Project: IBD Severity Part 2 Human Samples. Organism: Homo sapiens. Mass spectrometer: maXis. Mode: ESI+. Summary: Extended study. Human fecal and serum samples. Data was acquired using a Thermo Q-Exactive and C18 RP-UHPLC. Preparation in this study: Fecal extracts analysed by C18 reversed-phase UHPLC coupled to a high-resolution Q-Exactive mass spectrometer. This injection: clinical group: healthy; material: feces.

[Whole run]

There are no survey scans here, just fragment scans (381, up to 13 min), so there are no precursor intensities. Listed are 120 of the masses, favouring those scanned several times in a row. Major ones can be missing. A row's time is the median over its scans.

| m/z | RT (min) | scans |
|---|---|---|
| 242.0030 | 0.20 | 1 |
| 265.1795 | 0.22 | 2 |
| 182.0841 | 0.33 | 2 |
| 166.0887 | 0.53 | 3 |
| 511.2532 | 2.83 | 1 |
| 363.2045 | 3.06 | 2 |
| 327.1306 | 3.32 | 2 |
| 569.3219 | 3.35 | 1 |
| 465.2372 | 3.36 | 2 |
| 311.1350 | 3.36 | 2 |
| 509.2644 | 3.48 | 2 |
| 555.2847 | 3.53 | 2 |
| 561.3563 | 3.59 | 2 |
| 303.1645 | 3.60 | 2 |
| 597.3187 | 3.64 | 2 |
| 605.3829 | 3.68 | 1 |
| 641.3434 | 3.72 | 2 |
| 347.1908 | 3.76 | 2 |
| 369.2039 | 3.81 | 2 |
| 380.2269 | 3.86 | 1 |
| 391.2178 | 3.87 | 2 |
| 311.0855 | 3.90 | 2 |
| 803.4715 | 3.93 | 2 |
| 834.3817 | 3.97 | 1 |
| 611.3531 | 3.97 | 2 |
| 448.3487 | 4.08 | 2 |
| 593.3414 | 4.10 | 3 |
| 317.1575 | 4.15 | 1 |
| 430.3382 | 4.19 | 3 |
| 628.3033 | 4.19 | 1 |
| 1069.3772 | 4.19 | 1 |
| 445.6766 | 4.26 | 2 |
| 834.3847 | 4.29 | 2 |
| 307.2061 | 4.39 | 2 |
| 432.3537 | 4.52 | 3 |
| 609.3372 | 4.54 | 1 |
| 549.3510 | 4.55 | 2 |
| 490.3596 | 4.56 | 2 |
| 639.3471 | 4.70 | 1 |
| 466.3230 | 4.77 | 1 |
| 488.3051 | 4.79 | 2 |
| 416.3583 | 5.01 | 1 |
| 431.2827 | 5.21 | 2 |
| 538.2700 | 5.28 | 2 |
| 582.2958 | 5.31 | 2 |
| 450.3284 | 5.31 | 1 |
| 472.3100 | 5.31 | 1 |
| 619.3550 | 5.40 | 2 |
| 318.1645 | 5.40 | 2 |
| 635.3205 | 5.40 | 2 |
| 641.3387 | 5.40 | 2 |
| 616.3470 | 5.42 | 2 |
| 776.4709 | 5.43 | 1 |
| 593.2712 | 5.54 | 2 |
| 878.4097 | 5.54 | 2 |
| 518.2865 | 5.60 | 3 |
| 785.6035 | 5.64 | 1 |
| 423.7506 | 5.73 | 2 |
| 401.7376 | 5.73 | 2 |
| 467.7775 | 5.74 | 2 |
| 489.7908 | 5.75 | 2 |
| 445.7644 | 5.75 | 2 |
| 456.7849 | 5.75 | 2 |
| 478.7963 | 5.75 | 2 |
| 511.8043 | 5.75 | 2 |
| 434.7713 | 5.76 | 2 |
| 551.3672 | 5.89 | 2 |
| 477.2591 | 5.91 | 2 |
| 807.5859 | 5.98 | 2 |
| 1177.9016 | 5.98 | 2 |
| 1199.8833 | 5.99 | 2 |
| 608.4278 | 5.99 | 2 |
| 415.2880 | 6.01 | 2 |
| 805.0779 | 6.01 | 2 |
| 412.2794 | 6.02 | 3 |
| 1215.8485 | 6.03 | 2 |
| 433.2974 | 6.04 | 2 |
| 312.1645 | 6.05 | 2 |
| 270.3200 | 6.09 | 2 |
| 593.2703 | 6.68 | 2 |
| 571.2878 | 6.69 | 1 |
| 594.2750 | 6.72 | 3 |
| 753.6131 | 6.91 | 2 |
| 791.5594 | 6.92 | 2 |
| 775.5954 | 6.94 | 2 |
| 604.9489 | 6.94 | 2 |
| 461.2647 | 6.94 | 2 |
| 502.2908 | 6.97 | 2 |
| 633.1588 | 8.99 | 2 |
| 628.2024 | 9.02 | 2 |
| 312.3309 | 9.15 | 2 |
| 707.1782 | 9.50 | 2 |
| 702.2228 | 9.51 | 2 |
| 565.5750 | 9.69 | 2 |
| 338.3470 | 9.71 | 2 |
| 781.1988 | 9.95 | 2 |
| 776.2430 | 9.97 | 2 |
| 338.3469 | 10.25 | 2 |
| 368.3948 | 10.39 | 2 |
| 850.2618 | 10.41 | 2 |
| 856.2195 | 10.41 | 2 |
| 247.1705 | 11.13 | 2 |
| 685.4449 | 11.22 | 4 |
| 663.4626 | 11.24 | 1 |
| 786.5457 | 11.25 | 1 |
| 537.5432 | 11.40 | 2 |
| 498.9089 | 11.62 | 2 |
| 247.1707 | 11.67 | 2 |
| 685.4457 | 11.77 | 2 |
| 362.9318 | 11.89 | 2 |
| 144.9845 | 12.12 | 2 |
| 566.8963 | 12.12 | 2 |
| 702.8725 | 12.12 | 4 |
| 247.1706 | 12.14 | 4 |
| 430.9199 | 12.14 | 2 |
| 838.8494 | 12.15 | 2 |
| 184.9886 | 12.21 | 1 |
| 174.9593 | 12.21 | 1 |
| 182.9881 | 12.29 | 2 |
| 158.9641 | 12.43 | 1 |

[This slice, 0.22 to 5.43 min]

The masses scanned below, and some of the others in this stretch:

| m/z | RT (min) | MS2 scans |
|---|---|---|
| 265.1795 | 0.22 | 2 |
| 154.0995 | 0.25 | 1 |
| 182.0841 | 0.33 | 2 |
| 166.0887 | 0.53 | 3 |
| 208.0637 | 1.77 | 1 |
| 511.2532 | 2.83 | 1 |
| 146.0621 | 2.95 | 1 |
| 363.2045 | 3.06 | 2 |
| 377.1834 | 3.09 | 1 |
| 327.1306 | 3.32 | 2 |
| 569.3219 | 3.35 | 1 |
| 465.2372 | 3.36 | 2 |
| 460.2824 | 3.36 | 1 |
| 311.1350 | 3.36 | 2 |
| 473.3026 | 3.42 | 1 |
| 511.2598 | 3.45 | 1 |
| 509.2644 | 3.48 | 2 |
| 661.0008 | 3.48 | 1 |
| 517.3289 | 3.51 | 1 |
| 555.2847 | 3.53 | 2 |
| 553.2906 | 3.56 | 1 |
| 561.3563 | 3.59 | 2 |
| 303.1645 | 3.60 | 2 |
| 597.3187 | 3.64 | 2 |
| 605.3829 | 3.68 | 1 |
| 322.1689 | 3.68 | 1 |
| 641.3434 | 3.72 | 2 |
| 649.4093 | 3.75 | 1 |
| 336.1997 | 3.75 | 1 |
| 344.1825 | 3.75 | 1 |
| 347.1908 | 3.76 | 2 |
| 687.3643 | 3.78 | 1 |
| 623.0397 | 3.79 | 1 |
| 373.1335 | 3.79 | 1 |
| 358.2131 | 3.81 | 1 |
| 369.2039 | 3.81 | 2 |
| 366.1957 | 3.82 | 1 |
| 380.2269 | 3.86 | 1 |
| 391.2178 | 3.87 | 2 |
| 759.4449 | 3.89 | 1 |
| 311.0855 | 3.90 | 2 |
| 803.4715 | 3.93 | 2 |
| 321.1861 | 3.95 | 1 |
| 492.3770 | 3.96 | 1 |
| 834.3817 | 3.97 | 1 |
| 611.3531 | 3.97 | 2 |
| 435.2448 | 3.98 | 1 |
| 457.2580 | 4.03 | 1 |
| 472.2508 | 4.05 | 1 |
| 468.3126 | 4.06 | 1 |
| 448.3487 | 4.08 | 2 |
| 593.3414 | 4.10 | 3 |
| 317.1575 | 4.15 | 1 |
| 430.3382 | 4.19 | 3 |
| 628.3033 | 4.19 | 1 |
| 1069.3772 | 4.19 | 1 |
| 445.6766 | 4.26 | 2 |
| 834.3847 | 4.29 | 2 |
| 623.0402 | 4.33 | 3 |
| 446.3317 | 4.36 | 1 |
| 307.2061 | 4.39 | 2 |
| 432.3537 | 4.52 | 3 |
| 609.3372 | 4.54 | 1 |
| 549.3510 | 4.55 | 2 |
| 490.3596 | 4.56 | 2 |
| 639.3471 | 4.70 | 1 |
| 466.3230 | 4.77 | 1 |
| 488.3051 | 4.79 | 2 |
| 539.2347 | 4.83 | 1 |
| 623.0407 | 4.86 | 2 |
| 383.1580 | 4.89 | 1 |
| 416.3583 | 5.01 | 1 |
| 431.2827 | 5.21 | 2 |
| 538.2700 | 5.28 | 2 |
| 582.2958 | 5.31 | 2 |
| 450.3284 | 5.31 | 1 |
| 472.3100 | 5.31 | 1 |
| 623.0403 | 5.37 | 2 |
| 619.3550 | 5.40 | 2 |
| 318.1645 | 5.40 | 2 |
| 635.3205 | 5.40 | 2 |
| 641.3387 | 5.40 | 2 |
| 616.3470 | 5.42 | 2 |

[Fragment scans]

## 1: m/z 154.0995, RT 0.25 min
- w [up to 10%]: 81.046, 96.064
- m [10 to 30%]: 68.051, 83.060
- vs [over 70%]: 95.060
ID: Ion C7H12N3O+, likely [M+H]+ of C7H11N3O; structure open.
Possible structures for C7H11N3O [M+H]+ (probability): N-[2-(1H-imidazol-2-yl)ethyl]acetamide, CC(=O)NCCc1ncc[nH]1: 11%; N-Acetylhistamine, CC(=O)NCCc1c[nH]cn1: 8%; none of these: 81%

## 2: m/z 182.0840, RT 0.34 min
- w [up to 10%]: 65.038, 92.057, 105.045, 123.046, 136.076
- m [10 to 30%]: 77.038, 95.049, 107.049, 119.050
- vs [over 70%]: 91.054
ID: The ion is C9H12NO3+.

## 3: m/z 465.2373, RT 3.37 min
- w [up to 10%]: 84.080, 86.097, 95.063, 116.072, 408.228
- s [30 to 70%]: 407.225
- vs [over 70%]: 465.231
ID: Best ion formula, uncertain: C25H34N2NaO5+. This ion alone may not settle the call.

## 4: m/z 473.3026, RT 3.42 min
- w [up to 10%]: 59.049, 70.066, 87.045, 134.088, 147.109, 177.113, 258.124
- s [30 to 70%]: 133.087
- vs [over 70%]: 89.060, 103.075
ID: Tentatively COCCOCCOCCOCCOCCOCCOCCOCCOCCOCCO (C21H44O11, [M+H]+). Class: Organooxygen compounds.
Possible structures for C21H44O11 [M+H]+ (probability): COCCOCCOCCOCCOCCOCCOCCOCCOCCOCCO: 58%; none of these: 42%

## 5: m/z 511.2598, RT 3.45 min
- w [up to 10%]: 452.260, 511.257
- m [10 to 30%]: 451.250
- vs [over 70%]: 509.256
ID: Elutes with scan 4, and together they fit one molecule, C21H44O11, as [M+H]+ there and [M+K]+ here. That would make the ion C21H44KO11+.

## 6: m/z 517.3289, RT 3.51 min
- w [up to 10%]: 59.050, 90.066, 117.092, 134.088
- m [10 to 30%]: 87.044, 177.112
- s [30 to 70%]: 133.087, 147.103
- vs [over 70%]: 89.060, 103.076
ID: Tentatively COCCOCCOCCOCCOCCOCCOCCOCCOCCOCCOCCO (C23H48O12, [M+H]+). Class: Organooxygen compounds.
Possible structures for C23H48O12 [M+H]+ (probability): COCCOCCOCCOCCOCCOCCOCCOCCOCCOCCOCCO: 69%; none of these: 31%

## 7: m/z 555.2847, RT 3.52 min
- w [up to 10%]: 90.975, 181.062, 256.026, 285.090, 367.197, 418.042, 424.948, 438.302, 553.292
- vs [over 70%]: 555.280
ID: Appears at about the same time as scan 6, and together they fit one molecule, C23H48O12, as [M+H]+ there and [M+K]+ here. So this ion is probably C23H48KO12+.

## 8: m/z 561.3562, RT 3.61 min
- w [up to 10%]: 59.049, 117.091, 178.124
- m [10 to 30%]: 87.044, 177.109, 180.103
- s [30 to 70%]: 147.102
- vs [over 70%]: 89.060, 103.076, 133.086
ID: Tentatively COCCOCCOCCOCCOCCOCCOCCOCCOCCOCCOCCOCCO (C25H52O13, [M+H]+).
Possible structures for C25H52O13 [M+H]+ (probability): COCCOCCOCCOCCOCCOCCOCCOCCOCCOCCOCCOCCO: 62%; none of these: 38%

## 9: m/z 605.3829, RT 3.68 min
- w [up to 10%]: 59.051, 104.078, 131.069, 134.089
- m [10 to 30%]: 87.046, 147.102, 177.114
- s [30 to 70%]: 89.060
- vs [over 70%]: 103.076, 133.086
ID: Tentatively COCCOCCOCCOCCOCCOCCOCCOCCOCCOCCOCCOCCOCCO (C27H56O14, [M+H]+). Class: Organooxygen compounds.
Possible structures for C27H56O14 [M+H]+ (probability): COCCOCCOCCOCCOCCOCCOCCOCCOCCOCCOCCOCCOCCO: 60%; none of these: 40%

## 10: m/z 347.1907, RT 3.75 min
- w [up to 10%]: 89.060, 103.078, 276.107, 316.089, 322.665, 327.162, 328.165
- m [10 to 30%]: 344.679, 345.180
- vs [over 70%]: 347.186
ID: Best ion formula, uncertain: C20H27O5+. A better scan would help confirm this.

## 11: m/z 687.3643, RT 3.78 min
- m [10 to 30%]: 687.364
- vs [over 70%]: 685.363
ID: Best ion formula, uncertain: C34H48N8NaO6+. This ion alone may not settle the call. Much of the strong signal is not assigned to this ion.

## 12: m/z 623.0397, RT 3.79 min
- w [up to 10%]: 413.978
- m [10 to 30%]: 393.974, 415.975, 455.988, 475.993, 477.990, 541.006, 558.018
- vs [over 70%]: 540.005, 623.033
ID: Reads as inorganic or metal-containing ion. A better scan would help confirm this.

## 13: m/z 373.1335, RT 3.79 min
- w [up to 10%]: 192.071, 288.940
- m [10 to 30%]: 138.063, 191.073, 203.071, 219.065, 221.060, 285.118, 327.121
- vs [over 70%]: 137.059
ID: Best ion formula, uncertain: C20H21O7+. A better scan would help confirm this.

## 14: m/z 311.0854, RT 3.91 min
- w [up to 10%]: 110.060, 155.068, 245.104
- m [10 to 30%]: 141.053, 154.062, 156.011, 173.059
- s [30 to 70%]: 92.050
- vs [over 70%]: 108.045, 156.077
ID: Tentatively Sulfadimethoxine, COc1cc(NS(=O)(=O)c2ccc(N)cc2)nc(OC)n1 (C12H14N4O4S, [M+H]+). A better scan would help confirm this.
Possible structures for C12H14N4O4S [M+H]+ (probability): Sulfadimethoxine, COc1cc(NS(=O)(=O)c2ccc(N)cc2)nc(OC)n1: 61%; Sulfadoxine, COc1ncnc(NS(=O)(=O)c2ccc(N)cc2)c1OC: 6%; sulphamoprine, COc1cc(OC)nc(NS(=O)(=O)c2ccc(N)cc2)n1: 5%; none of these: 28%

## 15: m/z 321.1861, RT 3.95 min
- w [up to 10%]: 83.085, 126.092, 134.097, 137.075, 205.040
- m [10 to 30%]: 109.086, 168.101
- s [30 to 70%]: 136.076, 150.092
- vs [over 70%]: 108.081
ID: Best ion formula, uncertain: C17H25N2O4+. A better scan would help confirm this.

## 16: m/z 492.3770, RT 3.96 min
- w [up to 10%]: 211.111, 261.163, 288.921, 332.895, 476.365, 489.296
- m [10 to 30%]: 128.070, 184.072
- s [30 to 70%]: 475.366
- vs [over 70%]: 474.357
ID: Ion C29H50NO5+, likely [M+H]+ of C29H49NO5; structure open.

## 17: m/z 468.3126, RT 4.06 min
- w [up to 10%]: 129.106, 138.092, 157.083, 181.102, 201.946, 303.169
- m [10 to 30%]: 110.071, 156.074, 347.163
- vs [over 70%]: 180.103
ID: The ion is C24H42N3O6+. A better scan would help confirm this.
Possible structures for C24H41N3O6 [M+H]+ (probability): O=C(O)CCCCCCCCCCCCCCCC(O)C(=O)NC(Cc1cnc[nH]1)C(=O)O (in silico): 8%; CCCCCCCCC1OOC(CCCCCCCC(=O)NC(Cc2cnc[nH]2)C(=O)O)O1 (in silico): 4%; none of these: 88%

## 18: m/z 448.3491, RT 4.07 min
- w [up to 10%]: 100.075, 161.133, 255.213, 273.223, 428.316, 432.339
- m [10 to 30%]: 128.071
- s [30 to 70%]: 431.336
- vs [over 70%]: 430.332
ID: The ion is C27H46NO4+.

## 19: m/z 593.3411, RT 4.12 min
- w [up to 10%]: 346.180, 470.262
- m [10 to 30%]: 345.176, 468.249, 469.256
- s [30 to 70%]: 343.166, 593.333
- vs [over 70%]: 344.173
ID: Ion C33H45N4O6+, likely [M+H]+ of C33H44N4O6; structure open.
Possible structures for C33H44N4O6 [M+H]+ (probability): CCC1=C(C)C(=O)NC1CC1=NC(=Cc2[nH]c(CC3NC(=O)C(CC)C3C)c(C)c2CCC(=O)O)C(CCC(=O)O)=C1C (in silico): 12%; CCC=C(C)C(Cc1[nH]c(C=C2N=C(CC3NC(=O)C(C)=C3CC)C(C)=C2CCC(=O)O)c(CCC(=O)O)c1C)NC=O: 4%; none of these: 84%

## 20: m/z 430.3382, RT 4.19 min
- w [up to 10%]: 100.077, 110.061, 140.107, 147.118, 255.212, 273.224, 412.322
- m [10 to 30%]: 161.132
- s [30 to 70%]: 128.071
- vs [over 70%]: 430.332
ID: Ion C27H44NO3+, likely [M+H]+ of C27H43NO3; structure open. Class: Steroids and steroid derivatives.

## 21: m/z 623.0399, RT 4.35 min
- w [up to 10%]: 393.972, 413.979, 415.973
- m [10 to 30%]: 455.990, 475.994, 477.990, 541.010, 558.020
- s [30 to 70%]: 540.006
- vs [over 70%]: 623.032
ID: Reads as inorganic or metal-containing ion. A better scan would help confirm this.

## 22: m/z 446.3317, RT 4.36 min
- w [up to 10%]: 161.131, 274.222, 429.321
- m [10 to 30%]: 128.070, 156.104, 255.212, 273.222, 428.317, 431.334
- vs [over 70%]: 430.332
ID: Precursor loses H2O to 428.317. The ion is C27H44NO4+.

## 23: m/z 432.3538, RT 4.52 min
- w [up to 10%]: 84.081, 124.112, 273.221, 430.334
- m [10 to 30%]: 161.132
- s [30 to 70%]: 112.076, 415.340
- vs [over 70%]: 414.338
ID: Precursor loses H2O to 414.338. Tentatively CC1CNC2C(C)C3C(CC4C5CCC6CC(O)CCC6(C)C5CCC43C)OC2(O)C1 or a related isomer (C27H45NO3, [M+H]+).
Possible structures for C27H45NO3 [M+H]+ (probability): CC1CNC2C(C)C3C(CC4C5CCC6CC(O)CCC6(C)C5CCC43C)OC2(O)C1: 35%; CC1CNC2(CC1O)OC1CC3C4CCC5CC(O)CCC5(C)C4CCC3(C)C1C2C: 6%; Peimine, CC1CCC2N(C1)CC1C3CC4C(CC(O)C5CC(O)CCC54C)C3CCC1C2(C)O: 3%; none of these: 56%

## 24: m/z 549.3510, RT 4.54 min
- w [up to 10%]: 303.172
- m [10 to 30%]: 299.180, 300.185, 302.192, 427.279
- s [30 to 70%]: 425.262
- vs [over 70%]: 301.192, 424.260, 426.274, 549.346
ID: Ion C32H45N4O4+, likely [M+H]+ of C32H44N4O4; structure open.

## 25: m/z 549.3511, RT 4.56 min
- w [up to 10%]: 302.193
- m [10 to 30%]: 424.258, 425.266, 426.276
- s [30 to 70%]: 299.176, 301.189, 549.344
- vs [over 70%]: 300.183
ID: Ion C32H45N4O4+, likely [M+H]+ of C32H44N4O4; structure open. A better scan would help confirm this.

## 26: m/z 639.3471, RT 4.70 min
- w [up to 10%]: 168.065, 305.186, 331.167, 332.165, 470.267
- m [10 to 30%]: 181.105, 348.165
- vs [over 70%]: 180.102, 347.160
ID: Best ion formula, uncertain: C34H47N4O8+. A better scan would help confirm this.

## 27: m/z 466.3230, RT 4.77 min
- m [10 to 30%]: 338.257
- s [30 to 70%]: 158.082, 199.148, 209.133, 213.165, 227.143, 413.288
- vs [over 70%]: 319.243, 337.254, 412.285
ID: Precursor loses 3 H2O to 412.285. [M+H]+ of C26H43NO6, probably glycocholic acid, CC(CCC(=O)NCC(=O)O)C1CCC2C3C(O)CC4CC(O)CCC4(C)C3CC(O)C12C.
Possible structures for C26H43NO6 [M+H]+ (probability): glycocholic acid, CC(CCC(=O)NCC(=O)O)C1CCC2C3C(O)CC4CC(O)CCC4(C)C3CC(O)C12C: 87%; none of these: 13%

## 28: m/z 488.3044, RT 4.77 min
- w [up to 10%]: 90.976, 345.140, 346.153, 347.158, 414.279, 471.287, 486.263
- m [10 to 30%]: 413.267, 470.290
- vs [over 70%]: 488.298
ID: Comes out with scan 27, and together they fit one molecule, C26H43NO6, as [M+H]+ there and [M+Na]+ here. Precursor loses H2O to 470.290, C2H5NO2 to 413.267. Tentatively glycocholic acid, CC(CCC(=O)NCC(=O)O)C1CCC2C3C(O)CC4CC(O)CCC4(C)C3CC(O)C12C (C26H43NO6, [M+Na]+). A better scan would help confirm this.
Possible structures for C26H43NO6 [M+Na]+ (probability): glycocholic acid, CC(CCC(=O)NCC(=O)O)C1CCC2C3C(O)CC4CC(O)CCC4(C)C3CC(O)C12C: 58%; CC(CCC(=O)NCC(=O)O)C1CCC2C3(O)CCC4CC(O)CCC4(C)C3CC(O)C12C: 3%; none of these: 39%

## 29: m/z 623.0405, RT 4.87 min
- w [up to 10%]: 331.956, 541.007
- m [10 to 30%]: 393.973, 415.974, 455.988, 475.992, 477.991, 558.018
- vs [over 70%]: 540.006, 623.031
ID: Reads as inorganic or metal-containing ion. A better scan would help confirm this.

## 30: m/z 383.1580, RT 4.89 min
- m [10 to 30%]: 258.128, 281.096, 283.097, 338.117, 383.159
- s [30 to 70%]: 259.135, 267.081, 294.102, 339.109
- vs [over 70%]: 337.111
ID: Precursor loses C2H6O to 337.111. Ion C22H24ClN2O2+, likely [M+H]+ of C22H23ClN2O2; structure open. Class: Benzazepines. A better scan would help confirm this.

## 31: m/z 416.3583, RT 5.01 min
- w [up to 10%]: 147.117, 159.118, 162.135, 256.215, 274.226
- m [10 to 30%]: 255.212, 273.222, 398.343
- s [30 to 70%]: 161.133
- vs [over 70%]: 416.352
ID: Precursor loses H2O to 398.343. [M+H]+ of C27H45NO2, probably Tomatidine, CC1CCC2(NC1)OC1CC3C4CCC5CC(O)CCC5(C)C4CCC3(C)C1C2C.
Possible structures for C27H45NO2 [M+H]+ (probability): Tomatidine, CC1CCC2(NC1)OC1CC3C4CCC5CC(O)CCC5(C)C4CCC3(C)C1C2C: 88%; none of these: 12%

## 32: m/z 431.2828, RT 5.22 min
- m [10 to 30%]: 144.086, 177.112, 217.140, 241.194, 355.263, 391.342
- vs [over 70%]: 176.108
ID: Best ion formula, uncertain: C24H40NaO5+. A better scan would help confirm this.

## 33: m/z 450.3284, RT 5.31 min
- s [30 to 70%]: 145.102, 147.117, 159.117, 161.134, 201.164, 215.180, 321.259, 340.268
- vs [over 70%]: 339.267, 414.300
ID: Precursor loses 2 H2O to 414.300. [M+H]+ of C26H43NO5, probably Glycoursodeoxycholic acid, CC(CCC(=O)NCC(=O)O)C1CCC2C3C(O)CC4CC(O)CCC4(C)C3CCC12C. Class: Steroids and steroid derivatives.
Possible structures for C26H43NO5 [M+H]+ (probability): Glycoursodeoxycholic acid, CC(CCC(=O)NCC(=O)O)C1CCC2C3C(O)CC4CC(O)CCC4(C)C3CCC12C: 82%; glycodeoxycholic acid, CC(CCC(=O)NCC(=O)O)C1CCC2C3CCC4CC(O)CCC4(C)C3CC(O)C12C: 3%; none of these: 15%

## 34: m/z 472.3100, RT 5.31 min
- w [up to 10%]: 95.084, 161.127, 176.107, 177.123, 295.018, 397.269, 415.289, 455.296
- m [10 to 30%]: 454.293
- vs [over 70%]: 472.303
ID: Appears at about the same time as scan 33, and the two masses fit one molecule, C26H43NO5, as [M+H]+ there and [M+Na]+ here. So this ion is probably C26H43NNaO5+.
Possible structures for C26H43NO5 [M+Na]+ (probability): Glycohyodeoxycholic acid, CC(CCC(=O)NCC(=O)O)C1CCC2C3CC(O)C4CC(O)CCC4(C)C3CCC12C: 7%; Glycoursodeoxycholic acid, CC(CCC(=O)NCC(=O)O)C1CCC2C3C(O)CC4CC(O)CCC4(C)C3CCC12C: 3%; none of these: 90%

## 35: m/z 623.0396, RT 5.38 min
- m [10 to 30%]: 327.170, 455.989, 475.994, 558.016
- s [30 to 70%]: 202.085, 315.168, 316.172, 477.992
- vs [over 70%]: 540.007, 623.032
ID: Reads as inorganic or metal-containing ion. A better scan would help confirm this.

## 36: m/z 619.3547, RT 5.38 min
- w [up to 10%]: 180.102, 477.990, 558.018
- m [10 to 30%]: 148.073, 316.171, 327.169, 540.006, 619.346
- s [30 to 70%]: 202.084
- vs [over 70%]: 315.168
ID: [M+Na]+ of C33H48N4O6, probably Stercobilinogen, CCC1C(=O)NC(Cc2[nH]c(Cc3[nH]c(CC4NC(=O)C(C)C4CC)c(C)c3CCC(=O)O)c(CCC(=O)O)c2C)C1C.
Possible structures for C33H48N4O6 [M+Na]+ (probability): Stercobilinogen, CCC1C(=O)NC(Cc2[nH]c(Cc3[nH]c(CC4NC(=O)C(C)C4CC)c(C)c3CCC(=O)O)c(CCC(=O)O)c2C)C1C: 71%; none of these: 29%

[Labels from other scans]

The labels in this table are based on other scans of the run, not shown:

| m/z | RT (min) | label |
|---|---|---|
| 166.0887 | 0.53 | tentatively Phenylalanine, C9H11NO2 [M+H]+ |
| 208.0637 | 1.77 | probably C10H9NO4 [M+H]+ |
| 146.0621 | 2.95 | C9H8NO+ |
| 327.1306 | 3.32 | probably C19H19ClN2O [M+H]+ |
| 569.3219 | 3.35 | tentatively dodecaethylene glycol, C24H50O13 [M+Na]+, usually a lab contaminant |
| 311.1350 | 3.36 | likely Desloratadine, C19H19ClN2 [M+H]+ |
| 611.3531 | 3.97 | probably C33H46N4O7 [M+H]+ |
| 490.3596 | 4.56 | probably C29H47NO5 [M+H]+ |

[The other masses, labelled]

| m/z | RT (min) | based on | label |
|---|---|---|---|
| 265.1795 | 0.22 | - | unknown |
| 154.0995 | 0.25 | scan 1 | probably C7H11N3O [M+H]+ |
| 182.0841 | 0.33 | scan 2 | C9H12NO3+ |
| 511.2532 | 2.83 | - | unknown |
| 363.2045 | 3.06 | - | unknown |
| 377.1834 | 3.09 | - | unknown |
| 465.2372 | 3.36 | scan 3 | tentatively C25H34N2NaO5+ |
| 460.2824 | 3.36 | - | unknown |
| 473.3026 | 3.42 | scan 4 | tentatively COCCOCCOCCOCCOCCOCCOCCOCCOCCOCCO, C21H44O11 [M+H]+, usually a lab contaminant |
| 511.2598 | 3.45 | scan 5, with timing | probably [M+K]+ of the molecule that gives 473.3026 (tentatively COCCOCCOCCOCCOCCOCCOCCOCCOCCOCCO), usually a lab contaminant |
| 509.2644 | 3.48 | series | likely a PEG-type polymer or detergent, in a series 44.026 Da apart in neutral mass |
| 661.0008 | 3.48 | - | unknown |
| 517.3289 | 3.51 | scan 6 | tentatively COCCOCCOCCOCCOCCOCCOCCOCCOCCOCCOCCO, C23H48O12 [M+H]+, usually a lab contaminant |
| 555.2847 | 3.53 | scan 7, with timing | probably [M+K]+ of the molecule that gives 517.3289 (tentatively COCCOCCOCCOCCOCCOCCOCCOCCOCCOCCOCCO), usually a lab contaminant |
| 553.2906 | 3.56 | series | likely a PEG-type polymer or detergent, in a series 44.026 Da apart in neutral mass |
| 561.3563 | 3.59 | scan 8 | tentatively COCCOCCOCCOCCOCCOCCOCCOCCOCCOCCOCCOCCO, C25H52O13 [M+H]+, usually a lab contaminant |
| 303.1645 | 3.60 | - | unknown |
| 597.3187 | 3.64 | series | likely a PEG-type polymer or detergent, in a series 44.026 Da apart in neutral mass |
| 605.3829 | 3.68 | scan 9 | tentatively COCCOCCOCCOCCOCCOCCOCCOCCOCCOCCOCCOCCOCCO, C27H56O14 [M+H]+, usually a lab contaminant |
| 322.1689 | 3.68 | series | likely a PEG-type polymer or detergent, in a series 44.026 Da apart in neutral mass |
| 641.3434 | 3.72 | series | likely a PEG-type polymer or detergent, in a series 44.026 Da apart in neutral mass |
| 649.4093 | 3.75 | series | likely a PEG-type polymer or detergent, in a series 44.026 Da apart in neutral mass |
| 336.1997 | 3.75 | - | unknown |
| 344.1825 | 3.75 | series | likely a PEG-type polymer or detergent, in a series 44.026 Da apart in neutral mass |
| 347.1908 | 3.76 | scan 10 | tentatively C20H27O5+, in a PEG-type series, so probably a contaminant |
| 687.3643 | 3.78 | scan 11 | tentatively C34H48N8NaO6+ (the spectrum may be mixed) |
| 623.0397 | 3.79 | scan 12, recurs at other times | probably an inorganic or metal-containing ion (perhaps background, or a peak's tail) |
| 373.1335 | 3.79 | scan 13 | tentatively C20H21O7+ |
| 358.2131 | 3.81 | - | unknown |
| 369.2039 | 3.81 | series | likely a PEG-type polymer or detergent, in a series 44.026 Da apart in neutral mass |
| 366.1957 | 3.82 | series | likely a PEG-type polymer or detergent, in a series 44.026 Da apart in neutral mass |
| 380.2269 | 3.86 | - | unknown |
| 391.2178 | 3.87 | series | likely a PEG-type polymer or detergent, in a series 44.026 Da apart in neutral mass |
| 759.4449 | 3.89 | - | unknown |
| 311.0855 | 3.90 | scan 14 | tentatively Sulfadimethoxine, C12H14N4O4S [M+H]+, often an added standard |
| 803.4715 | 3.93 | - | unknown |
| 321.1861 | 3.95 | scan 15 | tentatively C17H25N2O4+ |
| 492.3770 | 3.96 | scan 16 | probably C29H49NO5 [M+H]+ |
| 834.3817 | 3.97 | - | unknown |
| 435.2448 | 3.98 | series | likely a PEG-type polymer or detergent, in a series 44.026 Da apart in neutral mass |
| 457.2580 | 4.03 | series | likely a PEG-type polymer or detergent, in a series 44.026 Da apart in neutral mass |
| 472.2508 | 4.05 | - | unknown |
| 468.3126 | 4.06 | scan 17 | probably C24H42N3O6+ |
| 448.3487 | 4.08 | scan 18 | C27H46NO4+ |
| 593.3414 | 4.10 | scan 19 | probably C33H44N4O6 [M+H]+ |
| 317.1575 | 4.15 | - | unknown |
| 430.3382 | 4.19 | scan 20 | probably C27H43NO3 [M+H]+ |
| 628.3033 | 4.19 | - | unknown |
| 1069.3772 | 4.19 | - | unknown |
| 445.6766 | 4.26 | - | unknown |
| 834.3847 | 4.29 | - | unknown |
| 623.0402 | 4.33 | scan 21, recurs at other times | probably an inorganic or metal-containing ion (perhaps background, or a peak's tail) |
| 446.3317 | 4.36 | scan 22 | probably C27H44NO4+ |
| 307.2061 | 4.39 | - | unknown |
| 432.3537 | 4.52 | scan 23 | tentatively CC1CNC2C(C)C3C(CC4C5CCC6CC(O)CCC6(C)C5CCC43C)OC2(O)C1 or an isomer, C27H45NO3 [M+H]+ |
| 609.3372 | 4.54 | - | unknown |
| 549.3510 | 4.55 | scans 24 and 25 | probably C32H44N4O4 [M+H]+ |
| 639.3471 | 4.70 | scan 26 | tentatively C34H47N4O8+ |
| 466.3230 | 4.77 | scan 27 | likely glycocholic acid, C26H43NO6 [M+H]+ |
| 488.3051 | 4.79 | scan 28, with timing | probably [M+Na]+ of the molecule that gives 466.3230 (likely glycocholic acid) |
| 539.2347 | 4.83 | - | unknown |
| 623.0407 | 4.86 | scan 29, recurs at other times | probably an inorganic or metal-containing ion (perhaps background, or a peak's tail) |
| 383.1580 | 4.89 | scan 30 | probably C22H23ClN2O2 [M+H]+ |
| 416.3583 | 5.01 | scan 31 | likely Tomatidine, C27H45NO2 [M+H]+ |
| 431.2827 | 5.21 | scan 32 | tentatively C24H40NaO5+ |
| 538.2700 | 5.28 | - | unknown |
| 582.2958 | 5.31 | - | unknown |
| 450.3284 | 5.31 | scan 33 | likely Glycoursodeoxycholic acid, C26H43NO5 [M+H]+ |
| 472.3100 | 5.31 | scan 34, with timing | probably [M+Na]+ of the molecule that gives 450.3284 (likely Glycoursodeoxycholic acid) |
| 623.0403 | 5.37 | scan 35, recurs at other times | probably an inorganic or metal-containing ion (perhaps background, or a peak's tail) |
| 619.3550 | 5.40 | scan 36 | likely Stercobilinogen, C33H48N4O6 [M+Na]+ |
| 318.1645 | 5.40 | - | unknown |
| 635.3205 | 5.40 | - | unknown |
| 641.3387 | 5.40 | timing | probably [M+2Na-H]+ of the molecule that gives 619.3550 (likely Stercobilinogen) |
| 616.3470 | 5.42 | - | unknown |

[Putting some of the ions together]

- At 3.42 min, 2 masses probably come from one molecule, tentatively COCCOCCOCCOCCOCCOCCOCCOCCOCCOCCO (C21H44O11), usually a lab contaminant: 473.3026 [M+H]+ and 511.2598 [M+K]+.
- At 3.51 min, 2 masses probably come from one molecule, tentatively COCCOCCOCCOCCOCCOCCOCCOCCOCCOCCOCCO (C23H48O12), usually a lab contaminant: 517.3289 [M+H]+ and 555.2847 [M+K]+.
- At 4.77 min, 2 masses probably come from one molecule, likely glycocholic acid (C26H43NO6): 466.3230 [M+H]+ and 488.3051 [M+Na]+.
- At 5.31 min, 2 masses probably come from one molecule, likely Glycoursodeoxycholic acid (C26H43NO5): 450.3284 [M+H]+ and 472.3100 [M+Na]+.
- At 5.40 min, 2 masses probably come from one molecule, likely Stercobilinogen (C33H48N4O6): 619.3550 [M+Na]+ and 641.3387 [M+2Na-H]+.